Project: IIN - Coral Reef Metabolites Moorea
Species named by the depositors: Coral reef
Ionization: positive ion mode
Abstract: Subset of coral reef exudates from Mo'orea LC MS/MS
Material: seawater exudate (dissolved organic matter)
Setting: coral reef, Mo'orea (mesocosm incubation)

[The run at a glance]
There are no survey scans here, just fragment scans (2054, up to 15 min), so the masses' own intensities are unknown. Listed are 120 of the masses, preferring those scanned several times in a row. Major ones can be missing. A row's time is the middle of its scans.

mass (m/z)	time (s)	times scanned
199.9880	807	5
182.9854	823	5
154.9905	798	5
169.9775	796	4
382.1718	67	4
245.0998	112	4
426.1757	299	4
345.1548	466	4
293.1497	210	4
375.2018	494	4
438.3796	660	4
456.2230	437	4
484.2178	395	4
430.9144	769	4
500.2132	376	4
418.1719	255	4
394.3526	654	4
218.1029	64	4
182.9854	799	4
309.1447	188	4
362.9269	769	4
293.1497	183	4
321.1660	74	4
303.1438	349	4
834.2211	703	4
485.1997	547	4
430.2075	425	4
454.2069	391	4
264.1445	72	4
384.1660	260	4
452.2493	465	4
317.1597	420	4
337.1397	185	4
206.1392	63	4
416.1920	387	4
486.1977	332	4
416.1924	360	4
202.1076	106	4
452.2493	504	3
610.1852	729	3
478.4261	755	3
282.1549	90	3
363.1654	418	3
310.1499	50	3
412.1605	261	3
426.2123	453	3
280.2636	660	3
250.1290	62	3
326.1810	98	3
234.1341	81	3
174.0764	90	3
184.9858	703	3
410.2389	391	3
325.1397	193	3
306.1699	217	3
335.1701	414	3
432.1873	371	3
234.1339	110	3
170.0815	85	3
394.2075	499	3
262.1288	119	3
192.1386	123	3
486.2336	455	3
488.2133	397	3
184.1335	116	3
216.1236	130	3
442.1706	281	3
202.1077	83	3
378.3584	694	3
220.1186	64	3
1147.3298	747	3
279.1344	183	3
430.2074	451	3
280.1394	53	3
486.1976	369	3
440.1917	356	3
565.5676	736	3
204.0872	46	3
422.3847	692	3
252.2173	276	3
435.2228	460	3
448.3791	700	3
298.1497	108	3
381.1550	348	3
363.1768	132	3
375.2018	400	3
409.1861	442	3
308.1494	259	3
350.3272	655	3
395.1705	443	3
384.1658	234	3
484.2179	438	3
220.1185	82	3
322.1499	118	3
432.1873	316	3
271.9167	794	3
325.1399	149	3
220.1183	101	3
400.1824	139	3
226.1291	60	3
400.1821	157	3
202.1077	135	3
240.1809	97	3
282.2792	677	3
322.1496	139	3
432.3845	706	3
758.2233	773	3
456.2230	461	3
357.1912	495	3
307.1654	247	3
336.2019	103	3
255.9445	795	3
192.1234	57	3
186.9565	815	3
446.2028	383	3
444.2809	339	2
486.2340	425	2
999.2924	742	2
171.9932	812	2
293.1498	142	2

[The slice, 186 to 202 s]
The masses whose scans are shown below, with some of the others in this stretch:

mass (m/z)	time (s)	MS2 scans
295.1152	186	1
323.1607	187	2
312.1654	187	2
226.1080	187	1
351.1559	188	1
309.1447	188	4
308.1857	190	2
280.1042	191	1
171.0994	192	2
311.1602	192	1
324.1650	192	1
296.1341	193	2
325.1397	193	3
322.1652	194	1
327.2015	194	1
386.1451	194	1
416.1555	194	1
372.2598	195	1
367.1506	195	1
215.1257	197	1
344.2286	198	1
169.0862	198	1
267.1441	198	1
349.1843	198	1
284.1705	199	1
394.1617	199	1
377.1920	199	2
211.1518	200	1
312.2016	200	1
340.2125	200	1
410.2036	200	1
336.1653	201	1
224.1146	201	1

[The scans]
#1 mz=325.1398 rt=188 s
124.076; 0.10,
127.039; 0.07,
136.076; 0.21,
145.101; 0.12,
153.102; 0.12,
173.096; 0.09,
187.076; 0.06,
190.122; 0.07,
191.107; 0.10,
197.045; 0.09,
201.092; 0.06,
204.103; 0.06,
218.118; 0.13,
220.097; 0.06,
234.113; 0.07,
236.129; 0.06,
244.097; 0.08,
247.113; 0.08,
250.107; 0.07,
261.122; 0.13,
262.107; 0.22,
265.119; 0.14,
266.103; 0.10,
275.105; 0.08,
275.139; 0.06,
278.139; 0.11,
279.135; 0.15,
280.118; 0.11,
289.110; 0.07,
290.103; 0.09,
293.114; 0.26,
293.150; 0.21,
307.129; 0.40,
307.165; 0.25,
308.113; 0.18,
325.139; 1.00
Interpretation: Best ion formula, uncertain: C15H21N2O6+. This scan alone may not settle the call. Estimated probability 0.89.
Peaks: m/z 124.076 C7H10NO+; m/z 127.039 C6H7O3+; m/z 136.076 C8H10NO+; m/z 145.101 C11H13+; m/z 153.102 C8H13N2O+; m/z 173.096 C12H13O+; m/z 187.076 C12H11O2+; m/z 190.122 C12H16NO+; m/z 191.107 C12H15O2+; m/z 197.045 C9H9O5+; m/z 201.092 C13H13O2+; m/z 204.103 C12H14NO2+; m/z 218.118 C13H16NO2+; m/z 220.097 C12H14NO3+; m/z 234.113 C13H16NO3+ (C2H5NO3 lost); m/z 236.129 C13H18NO3+ (C2H3NO3 lost); m/z 244.097 C14H14NO3+; m/z 250.107 C13H16NO4+ (C2H5NO2 lost); m/z 262.107 C14H16NO4+ (CH5NO2 lost); m/z 265.119 C13H17N2O4+ (C2H4O2 lost); m/z 266.103 C13H16NO5+ (C2H5NO lost); m/z 279.135 C14H19N2O4+ (CH2O2 lost); m/z 280.118 C14H18NO5+ (CH3NO lost); m/z 290.103 C15H16NO5+ (H2O + NH3 lost); m/z 293.114 C14H17N2O5+ (CH4O lost); m/z 307.129 C15H19N2O5+ (H2O lost); m/z 308.113 C15H18NO6+ (NH3 lost); m/z 325.139 C15H21N2O6+ precursor

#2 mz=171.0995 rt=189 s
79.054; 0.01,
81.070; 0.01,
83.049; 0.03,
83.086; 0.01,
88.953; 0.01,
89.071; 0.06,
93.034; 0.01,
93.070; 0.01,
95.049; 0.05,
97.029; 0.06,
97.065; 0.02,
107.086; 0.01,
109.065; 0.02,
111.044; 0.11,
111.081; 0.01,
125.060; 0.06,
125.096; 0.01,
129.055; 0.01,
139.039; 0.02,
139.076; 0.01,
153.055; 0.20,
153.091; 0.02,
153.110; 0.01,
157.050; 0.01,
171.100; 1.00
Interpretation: Best ion formula, uncertain: C7H16NaO3+. Another ion of the same compound would help confirm this.

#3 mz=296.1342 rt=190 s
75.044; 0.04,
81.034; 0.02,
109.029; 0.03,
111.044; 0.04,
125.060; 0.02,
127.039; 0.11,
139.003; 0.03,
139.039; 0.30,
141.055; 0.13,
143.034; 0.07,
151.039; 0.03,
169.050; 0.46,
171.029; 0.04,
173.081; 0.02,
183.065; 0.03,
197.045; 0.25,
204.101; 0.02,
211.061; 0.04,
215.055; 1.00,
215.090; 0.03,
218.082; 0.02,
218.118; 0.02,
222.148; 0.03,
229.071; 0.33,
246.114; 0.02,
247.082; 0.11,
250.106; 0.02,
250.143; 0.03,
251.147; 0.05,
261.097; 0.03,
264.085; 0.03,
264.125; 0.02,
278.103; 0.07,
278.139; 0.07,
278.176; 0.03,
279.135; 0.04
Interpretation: Likely formula C11H18O8 ([M+NH4]+, ion C11H22NO8+). Estimated probability 0.90.
Peaks: m/z 111.044 C6H7O2+; m/z 127.039 C6H7O3+; m/z 139.039 C7H7O3+; m/z 141.055 C7H9O3+; m/z 143.034 C6H7O4+; m/z 169.050 C8H9O4+; m/z 197.045 C9H9O5+; m/z 215.055 C9H11O6+; m/z 229.071 C10H13O6+; m/z 247.082 C10H15O7+

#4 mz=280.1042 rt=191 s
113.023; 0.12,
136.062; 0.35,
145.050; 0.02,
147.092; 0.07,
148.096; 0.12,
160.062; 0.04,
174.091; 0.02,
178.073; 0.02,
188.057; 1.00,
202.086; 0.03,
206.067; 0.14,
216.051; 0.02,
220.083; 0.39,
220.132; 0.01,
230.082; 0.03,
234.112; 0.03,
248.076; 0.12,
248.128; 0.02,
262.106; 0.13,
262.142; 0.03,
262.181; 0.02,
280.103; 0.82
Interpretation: Likely formula C11H13N5O4 ([M+H]+, ion C11H14N5O4+). Estimated probability 0.97. Likely class: Carboxylic acids and derivatives.
Peaks: m/z 113.023 C5H5O3+; m/z 136.062 C5H6N5+; m/z 147.092 C9H11N2+; m/z 188.057 C8H6N5O+ (C3H8O3 lost); m/z 206.067 C8H8N5O2+ (C3H6O2 lost); m/z 220.083 C9H10N5O2+ (C2H4O2 lost); m/z 280.103 C11H14N5O4+ precursor
Chance of each structure for C11H13N5O4 [M+H]+: 0.17 COC(=O)CC(Nc1ncnc2nc[nH]c12)C(=O)OC (in silico); 0.83 something else

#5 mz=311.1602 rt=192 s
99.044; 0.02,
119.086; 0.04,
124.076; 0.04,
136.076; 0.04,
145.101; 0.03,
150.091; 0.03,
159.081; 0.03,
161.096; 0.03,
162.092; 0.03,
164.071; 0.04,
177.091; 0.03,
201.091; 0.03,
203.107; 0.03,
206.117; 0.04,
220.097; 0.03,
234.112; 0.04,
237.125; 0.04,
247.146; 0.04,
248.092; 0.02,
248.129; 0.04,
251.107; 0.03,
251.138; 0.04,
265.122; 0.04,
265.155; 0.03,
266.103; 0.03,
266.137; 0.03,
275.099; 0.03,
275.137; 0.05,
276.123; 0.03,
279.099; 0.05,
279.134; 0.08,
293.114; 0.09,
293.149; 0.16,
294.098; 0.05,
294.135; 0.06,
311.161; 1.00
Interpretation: Best ion formula, uncertain: C15H23N2O5+. Estimated probability 0.89.
Peaks: m/z 99.044 C5H7O2+; m/z 119.086 C9H11+; m/z 124.076 C7H10NO+; m/z 136.076 C8H10NO+; m/z 145.101 C11H13+; m/z 150.091 C9H12NO+; m/z 159.081 C11H11O+; m/z 161.096 C11H13O+; m/z 162.092 C10H12NO+; m/z 164.071 C9H10NO2+; m/z 177.091 C11H13O2+; m/z 201.091 C13H13O2+; m/z 203.107 C13H15O2+; m/z 206.117 C12H16NO2+; m/z 220.097 C12H14NO3+ (C3H9NO2 lost); m/z 248.092 C13H14NO4+; m/z 248.129 C14H18NO3+ (CH5NO2 lost); m/z 251.138 C13H19N2O3+ (C2H4O2 lost); m/z 265.155 C14H21N2O3+ (CH2O2 lost); m/z 266.103 C13H16NO5+ (C2H7N lost); m/z 276.123 C15H18NO4+ (H2O + NH3 lost); m/z 279.134 C14H19N2O4+ (CH4O lost); m/z 293.149 C15H21N2O4+ (H2O lost); m/z 311.161 C15H23N2O5+ precursor

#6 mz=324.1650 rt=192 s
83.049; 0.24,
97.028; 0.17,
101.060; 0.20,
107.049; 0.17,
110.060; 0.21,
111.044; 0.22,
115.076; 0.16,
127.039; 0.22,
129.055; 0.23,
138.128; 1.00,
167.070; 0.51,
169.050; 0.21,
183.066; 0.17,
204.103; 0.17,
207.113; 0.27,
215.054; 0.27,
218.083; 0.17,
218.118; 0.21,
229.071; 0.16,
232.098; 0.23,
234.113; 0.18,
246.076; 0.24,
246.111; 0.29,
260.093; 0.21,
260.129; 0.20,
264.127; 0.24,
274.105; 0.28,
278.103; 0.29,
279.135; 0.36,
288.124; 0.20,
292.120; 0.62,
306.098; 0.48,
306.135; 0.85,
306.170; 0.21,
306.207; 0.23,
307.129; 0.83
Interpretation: Best ion formula, uncertain: C16H23N2O5+. What was isolated is the M+1 isotope of that ion. Estimated probability 0.60.

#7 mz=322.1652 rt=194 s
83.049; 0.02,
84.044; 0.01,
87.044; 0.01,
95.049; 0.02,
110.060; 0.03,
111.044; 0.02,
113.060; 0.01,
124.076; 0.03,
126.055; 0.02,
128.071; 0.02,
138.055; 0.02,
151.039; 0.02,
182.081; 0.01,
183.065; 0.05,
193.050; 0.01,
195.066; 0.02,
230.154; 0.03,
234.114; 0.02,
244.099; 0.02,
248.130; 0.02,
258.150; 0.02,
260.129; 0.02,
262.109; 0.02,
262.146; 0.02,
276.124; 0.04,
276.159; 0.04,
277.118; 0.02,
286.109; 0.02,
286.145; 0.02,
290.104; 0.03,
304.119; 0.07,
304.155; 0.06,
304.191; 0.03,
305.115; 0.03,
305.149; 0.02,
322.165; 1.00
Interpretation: Best ion formula, uncertain: C17H24NO5+. Estimated probability 0.85.
Peaks: m/z 83.049 C5H7O+; m/z 84.044 C4H6NO+; m/z 87.044 C4H7O2+; m/z 95.049 C6H7O+; m/z 110.060 C6H8NO+; m/z 111.044 C6H7O2+; m/z 113.060 C6H9O2+; m/z 124.076 C7H10NO+; m/z 126.055 C6H8NO2+; m/z 128.071 C6H10NO2+; m/z 138.055 C7H8NO2+; m/z 151.039 C8H7O3+; m/z 182.081 C9H12NO3+; m/z 183.065 C9H11O4+; m/z 193.050 C10H9O4+; m/z 195.066 C10H11O4+; m/z 230.154 C15H20NO+ (C2H4O4 lost); m/z 234.114 C13H16NO3+ (C4H8O2 lost); m/z 260.129 C15H18NO3+ (C2H6O2 lost); m/z 276.124 C15H18NO4+ (C2H6O lost); m/z 276.159 C16H22NO3+ (CH2O2 lost); m/z 286.145 C17H20NO3+ (2 H2O lost); m/z 304.155 C17H22NO4+ (H2O lost); m/z 322.165 C17H24NO5+ precursor

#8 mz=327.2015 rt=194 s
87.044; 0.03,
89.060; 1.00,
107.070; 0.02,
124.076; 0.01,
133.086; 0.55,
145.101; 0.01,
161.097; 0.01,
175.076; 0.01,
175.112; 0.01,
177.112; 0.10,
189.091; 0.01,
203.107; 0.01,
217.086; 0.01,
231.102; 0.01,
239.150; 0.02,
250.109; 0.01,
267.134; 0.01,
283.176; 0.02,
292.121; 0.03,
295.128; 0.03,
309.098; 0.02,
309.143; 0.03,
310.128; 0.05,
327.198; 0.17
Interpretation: [M+H]+ of C14H30O8; a weak lead is heptaethylene glycol, OCCOCCOCCOCCOCCOCCOCCO or something close to it. Estimated probability 0.69.
Peaks: m/z 89.060 C4H9O2+; m/z 133.086 C6H13O3+; m/z 177.112 C8H17O4+; m/z 327.198 C14H31O8+ precursor
Chance of each structure for C14H30O8 [M+H]+: 0.14 heptaethylene glycol, OCCOCCOCCOCCOCCOCCOCCO; 0.86 something else

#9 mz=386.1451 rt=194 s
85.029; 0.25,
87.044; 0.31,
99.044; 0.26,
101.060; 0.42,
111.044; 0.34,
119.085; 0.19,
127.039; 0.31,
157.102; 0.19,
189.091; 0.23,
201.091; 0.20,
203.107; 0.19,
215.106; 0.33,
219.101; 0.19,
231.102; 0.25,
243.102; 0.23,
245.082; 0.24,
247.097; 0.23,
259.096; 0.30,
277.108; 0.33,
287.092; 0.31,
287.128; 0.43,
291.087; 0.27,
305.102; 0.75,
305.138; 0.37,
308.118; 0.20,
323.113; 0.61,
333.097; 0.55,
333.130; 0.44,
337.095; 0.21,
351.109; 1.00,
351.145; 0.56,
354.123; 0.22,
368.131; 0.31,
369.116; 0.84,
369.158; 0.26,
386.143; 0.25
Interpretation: Likely formula C17H20O9 ([M+NH4]+, ion C17H24NO9+). Estimated probability 0.95.
Peaks: m/z 85.029 C4H5O2+; m/z 87.044 C4H7O2+; m/z 99.044 C5H7O2+; m/z 101.060 C5H9O2+; m/z 111.044 C6H7O2+; m/z 119.085 C9H11+; m/z 127.039 C6H7O3+; m/z 157.102 C12H13+; m/z 189.091 C12H13O2+; m/z 201.091 C13H13O2+; m/z 203.107 C13H15O2+; m/z 215.106 C14H15O2+; m/z 219.101 C13H15O3+; m/z 231.102 C14H15O3+; m/z 243.102 C15H15O3+; m/z 245.082 C14H13O4+; m/z 247.097 C14H15O4+; m/z 277.108 C15H17O5+; m/z 287.092 C16H15O5+; m/z 291.087 C15H15O6+; m/z 305.102 C16H17O6+; m/z 323.113 C16H19O7+ (CH5NO2 lost); m/z 333.097 C17H17O7+ (2 H2O + NH3 lost); m/z 351.109 C17H19O8+ (H2O + NH3 lost); m/z 386.143 C17H24NO9+ precursor

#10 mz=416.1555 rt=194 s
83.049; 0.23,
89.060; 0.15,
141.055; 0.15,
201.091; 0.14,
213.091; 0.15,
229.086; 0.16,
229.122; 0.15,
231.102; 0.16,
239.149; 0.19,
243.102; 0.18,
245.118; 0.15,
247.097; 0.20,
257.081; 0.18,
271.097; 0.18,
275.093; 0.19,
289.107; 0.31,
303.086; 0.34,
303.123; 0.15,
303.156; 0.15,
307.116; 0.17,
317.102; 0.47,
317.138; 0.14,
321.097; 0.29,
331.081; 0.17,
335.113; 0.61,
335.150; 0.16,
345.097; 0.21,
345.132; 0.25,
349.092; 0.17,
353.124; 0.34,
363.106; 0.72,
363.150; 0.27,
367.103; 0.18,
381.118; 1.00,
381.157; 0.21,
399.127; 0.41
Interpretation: Likely formula C18H22O10 ([M+NH4]+, ion C18H26NO10+). Estimated probability 0.95.
Peaks: m/z 83.049 C5H7O+; m/z 89.060 C4H9O2+; m/z 141.055 C7H9O3+; m/z 201.091 C13H13O2+; m/z 213.091 C14H13O2+; m/z 229.122 C15H17O2+; m/z 231.102 C14H15O3+; m/z 243.102 C15H15O3+; m/z 245.118 C15H17O3+; m/z 247.097 C14H15O4+; m/z 257.081 C15H13O4+; m/z 271.097 C16H15O4+; m/z 275.093 C15H15O5+; m/z 289.107 C16H17O5+; m/z 303.086 C16H15O6+; m/z 303.123 C17H19O5+; m/z 317.102 C17H17O6+; m/z 321.097 C16H17O7+; m/z 331.081 C17H15O7+; m/z 335.113 C17H19O7+; m/z 345.097 C18H17O7+; m/z 349.092 C17H17O8+; m/z 353.124 C17H21O8+ (CH5NO2 lost); m/z 367.103 C17H19O9+; m/z 381.118 C18H21O9+ (H2O + NH3 lost)

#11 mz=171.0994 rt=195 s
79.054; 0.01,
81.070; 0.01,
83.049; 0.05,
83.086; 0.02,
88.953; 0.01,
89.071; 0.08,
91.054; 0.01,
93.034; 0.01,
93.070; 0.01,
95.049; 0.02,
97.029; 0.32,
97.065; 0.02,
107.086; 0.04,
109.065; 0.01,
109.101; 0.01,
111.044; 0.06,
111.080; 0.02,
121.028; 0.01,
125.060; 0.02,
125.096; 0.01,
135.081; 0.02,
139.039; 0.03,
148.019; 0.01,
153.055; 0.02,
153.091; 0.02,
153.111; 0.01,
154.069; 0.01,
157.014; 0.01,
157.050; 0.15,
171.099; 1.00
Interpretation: Ion formula C7H16NaO3+; adduct and structure open. Another ion of the same compound would help confirm this.

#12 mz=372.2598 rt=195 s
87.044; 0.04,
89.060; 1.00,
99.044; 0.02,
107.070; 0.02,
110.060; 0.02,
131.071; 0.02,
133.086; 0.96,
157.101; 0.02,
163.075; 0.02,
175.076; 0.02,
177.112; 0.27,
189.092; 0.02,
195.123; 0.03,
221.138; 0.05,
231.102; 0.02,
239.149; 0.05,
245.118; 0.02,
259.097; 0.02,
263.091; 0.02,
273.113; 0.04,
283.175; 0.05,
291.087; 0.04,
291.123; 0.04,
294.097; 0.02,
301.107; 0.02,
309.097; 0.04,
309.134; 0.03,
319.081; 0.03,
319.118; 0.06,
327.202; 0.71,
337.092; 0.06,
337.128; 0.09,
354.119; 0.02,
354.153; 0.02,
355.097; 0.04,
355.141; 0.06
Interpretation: Likely formula C16H34O8 ([M+NH4]+, ion C16H38NO8+). Estimated probability 0.96. Likely class: Organooxygen compounds.
Peaks: m/z 89.060 C4H9O2+; m/z 133.086 C6H13O3+; m/z 177.112 C8H17O4+; m/z 239.149 C10H23O6+; m/z 283.175 C12H27O7+ (C4H11NO lost); m/z 327.202 C14H31O8+ (C2H7N lost)
Chance of each structure for C16H34O8 [M+NH4]+: 0.20 CCOCCOCCOCCOCCOCCOCCOCCO; 0.80 something else

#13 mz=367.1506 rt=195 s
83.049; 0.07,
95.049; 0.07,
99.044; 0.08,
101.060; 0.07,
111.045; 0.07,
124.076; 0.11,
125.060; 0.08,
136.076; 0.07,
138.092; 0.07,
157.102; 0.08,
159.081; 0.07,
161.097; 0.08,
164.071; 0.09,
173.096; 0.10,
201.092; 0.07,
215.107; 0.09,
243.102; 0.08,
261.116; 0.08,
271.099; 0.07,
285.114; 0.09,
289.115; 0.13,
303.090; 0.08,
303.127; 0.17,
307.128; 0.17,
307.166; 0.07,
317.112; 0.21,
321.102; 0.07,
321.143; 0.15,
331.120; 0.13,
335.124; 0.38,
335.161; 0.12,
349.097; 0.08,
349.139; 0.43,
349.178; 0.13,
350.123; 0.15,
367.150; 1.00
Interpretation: Best ion formula, uncertain: C17H23N2O7+. Estimated probability 0.64.
Peaks: m/z 83.049 C5H7O+; m/z 95.049 C6H7O+; m/z 99.044 C5H7O2+; m/z 101.060 C5H9O2+; m/z 111.045 C6H7O2+; m/z 124.076 C7H10NO+; m/z 125.060 C7H9O2+; m/z 136.076 C8H10NO+; m/z 138.092 C8H12NO+; m/z 157.102 C12H13+; m/z 159.081 C11H11O+; m/z 161.097 C11H13O+; m/z 164.071 C9H10NO2+; m/z 173.096 C12H13O+; m/z 201.092 C13H13O2+; m/z 215.107 C14H15O2+; m/z 243.102 C15H15O3+; m/z 289.115 C12H19NO7+•; m/z 307.128 C15H19N2O5+ (C2H4O2 lost); m/z 335.124 C16H19N2O6+ (CH4O lost); m/z 349.139 C17H21N2O6+ (H2O lost); m/z 350.123 C17H20NO7+ (NH3 lost); m/z 367.150 C17H23N2O7+ precursor

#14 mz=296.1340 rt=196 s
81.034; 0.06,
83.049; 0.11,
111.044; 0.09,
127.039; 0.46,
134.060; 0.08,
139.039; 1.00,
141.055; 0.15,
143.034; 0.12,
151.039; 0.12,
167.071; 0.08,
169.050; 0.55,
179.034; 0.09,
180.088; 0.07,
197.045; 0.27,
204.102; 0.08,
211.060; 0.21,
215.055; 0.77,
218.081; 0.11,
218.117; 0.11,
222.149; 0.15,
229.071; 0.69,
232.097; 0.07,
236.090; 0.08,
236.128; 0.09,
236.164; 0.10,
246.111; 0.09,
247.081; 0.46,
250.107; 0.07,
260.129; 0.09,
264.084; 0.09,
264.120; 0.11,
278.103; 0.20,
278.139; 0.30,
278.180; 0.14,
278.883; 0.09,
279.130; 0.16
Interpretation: Likely formula C11H18O8 ([M+NH4]+, ion C11H22NO8+). Estimated probability 0.87.
Peaks: m/z 81.034 C5H5O+; m/z 83.049 C5H7O+; m/z 111.044 C6H7O2+; m/z 127.039 C6H7O3+; m/z 139.039 C7H7O3+; m/z 141.055 C7H9O3+; m/z 143.034 C6H7O4+; m/z 151.039 C8H7O3+; m/z 167.071 C9H11O3+; m/z 169.050 C8H9O4+; m/z 179.034 C9H7O4+; m/z 197.045 C9H9O5+; m/z 211.060 C10H11O5+; m/z 215.055 C9H11O6+; m/z 229.071 C10H13O6+; m/z 247.081 C10H15O7+

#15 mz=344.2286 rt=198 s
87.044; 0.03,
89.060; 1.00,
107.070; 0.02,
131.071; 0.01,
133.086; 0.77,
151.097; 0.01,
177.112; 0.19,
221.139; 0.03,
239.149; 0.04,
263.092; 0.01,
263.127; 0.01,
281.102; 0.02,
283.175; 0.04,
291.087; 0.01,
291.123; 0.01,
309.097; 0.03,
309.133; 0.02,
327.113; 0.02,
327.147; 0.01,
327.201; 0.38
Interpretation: Comes out with scan 8, and together they fit one molecule, C14H30O8, as [M+H]+ there and [M+NH4]+ here. Best structure, with high confidence: heptaethylene glycol, OCCOCCOCCOCCOCCOCCOCCO (C14H30O8, [M+NH4]+). Estimated probability 0.96. Likely class: Organooxygen compounds.
Peaks: m/z 89.060 C4H9O2+; m/z 133.086 C6H13O3+; m/z 177.112 C8H17O4+; m/z 283.175 C12H27O7+ (C2H7NO lost); m/z 327.201 C14H31O8+ (NH3 lost)
Chance of each structure for C14H30O8 [M+NH4]+: 0.96 heptaethylene glycol, OCCOCCOCCOCCOCCOCCOCCO; 0.04 something else

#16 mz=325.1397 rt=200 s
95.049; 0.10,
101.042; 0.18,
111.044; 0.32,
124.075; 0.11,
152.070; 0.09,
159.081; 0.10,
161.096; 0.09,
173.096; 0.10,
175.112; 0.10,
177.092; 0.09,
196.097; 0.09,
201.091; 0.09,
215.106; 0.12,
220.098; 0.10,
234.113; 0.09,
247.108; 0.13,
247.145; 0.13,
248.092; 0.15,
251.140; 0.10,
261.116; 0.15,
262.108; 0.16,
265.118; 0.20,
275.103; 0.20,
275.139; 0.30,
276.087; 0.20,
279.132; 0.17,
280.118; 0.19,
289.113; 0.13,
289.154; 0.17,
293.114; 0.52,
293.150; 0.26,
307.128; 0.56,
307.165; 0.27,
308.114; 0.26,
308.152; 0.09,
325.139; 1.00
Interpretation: Best ion formula, uncertain: C15H21N2O6+. Estimated probability 0.72.
Peaks: m/z 95.049 C6H7O+; m/z 111.044 C6H7O2+; m/z 124.075 C7H10NO+; m/z 152.070 C8H10NO2+; m/z 159.081 C11H11O+; m/z 161.096 C11H13O+; m/z 173.096 C12H13O+; m/z 175.112 C12H15O+; m/z 177.092 C11H13O2+; m/z 196.097 C10H14NO3+; m/z 201.091 C13H13O2+; m/z 215.106 C14H15O2+; m/z 220.098 C12H14NO3+; m/z 234.113 C13H16NO3+ (C2H5NO3 lost); m/z 247.108 C13H15N2O3+ (C2H6O3 lost); m/z 247.145 C14H19N2O2+ (CH2O4 lost); m/z 248.092 C13H14NO4+ (C2H7NO2 lost); m/z 251.140 C13H19N2O3+ (C2H2O3 lost); m/z 262.108 C14H16NO4+ (CH5NO2 lost); m/z 265.118 C13H17N2O4+ (C2H4O2 lost); m/z 275.103 C14H15N2O4+; m/z 276.087 C14H14NO5+; m/z 280.118 C14H18NO5+ (CH3NO lost); m/z 293.114 C14H17N2O5+ (CH4O lost); m/z 308.114 C15H18NO6+ (NH3 lost); m/z 325.139 C15H21N2O6+ precursor

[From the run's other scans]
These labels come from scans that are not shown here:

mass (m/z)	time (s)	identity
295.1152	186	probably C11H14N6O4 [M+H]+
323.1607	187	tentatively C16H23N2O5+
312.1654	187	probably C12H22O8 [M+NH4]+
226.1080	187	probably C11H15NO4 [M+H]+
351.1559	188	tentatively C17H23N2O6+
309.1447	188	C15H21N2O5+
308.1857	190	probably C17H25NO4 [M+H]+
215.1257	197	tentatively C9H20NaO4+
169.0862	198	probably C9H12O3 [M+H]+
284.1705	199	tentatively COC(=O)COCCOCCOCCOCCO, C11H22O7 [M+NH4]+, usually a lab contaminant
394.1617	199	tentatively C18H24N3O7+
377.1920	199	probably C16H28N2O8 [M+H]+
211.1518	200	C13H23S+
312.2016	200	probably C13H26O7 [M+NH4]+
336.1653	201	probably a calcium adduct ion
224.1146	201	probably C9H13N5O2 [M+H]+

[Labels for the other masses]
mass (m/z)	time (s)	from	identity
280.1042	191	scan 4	probably C11H13N5O4 [M+H]+
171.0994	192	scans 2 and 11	tentatively C7H16NaO3+
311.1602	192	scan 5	tentatively C15H23N2O5+
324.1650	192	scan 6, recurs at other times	perhaps an isotope peak of C16H23N2O5+ (perhaps background, or a peak's tail)
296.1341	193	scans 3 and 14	probably C11H18O8 [M+NH4]+
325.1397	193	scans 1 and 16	tentatively C15H21N2O6+
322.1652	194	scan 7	tentatively C17H24NO5+
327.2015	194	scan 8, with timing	probably [M+H]+ of the molecule that gives 344.2286 (heptaethylene glycol), usually a lab contaminant
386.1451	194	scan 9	probably C17H20O9 [M+NH4]+
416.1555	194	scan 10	probably C18H22O10 [M+NH4]+
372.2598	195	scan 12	probably C16H34O8 [M+NH4]+, in a PEG-type series, so probably a contaminant
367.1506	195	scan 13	tentatively C17H23N2O7+
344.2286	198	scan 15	heptaethylene glycol, C14H30O8 [M+NH4]+, usually a lab contaminant
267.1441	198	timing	probably [M+H]+ of the molecule that gives 284.1705 (tentatively COC(=O)COCCOCCOCCOCCO), usually a lab contaminant
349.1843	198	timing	probably [M+Na]+ of the molecule that gives 344.2286 (heptaethylene glycol), usually a lab contaminant
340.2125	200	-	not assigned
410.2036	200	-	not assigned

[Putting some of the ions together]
- At 198 s, 3 masses probably come from one molecule, heptaethylene glycol (C14H30O8), usually a lab contaminant: 344.2286 [M+NH4]+, 327.2015 [M+H]+ and 349.1843 [M+Na]+.
- At 199 s, 2 masses probably come from one molecule, tentatively COC(=O)COCCOCCOCCOCCO (C11H22O7), usually a lab contaminant: 284.1705 [M+NH4]+ and 267.1441 [M+H]+.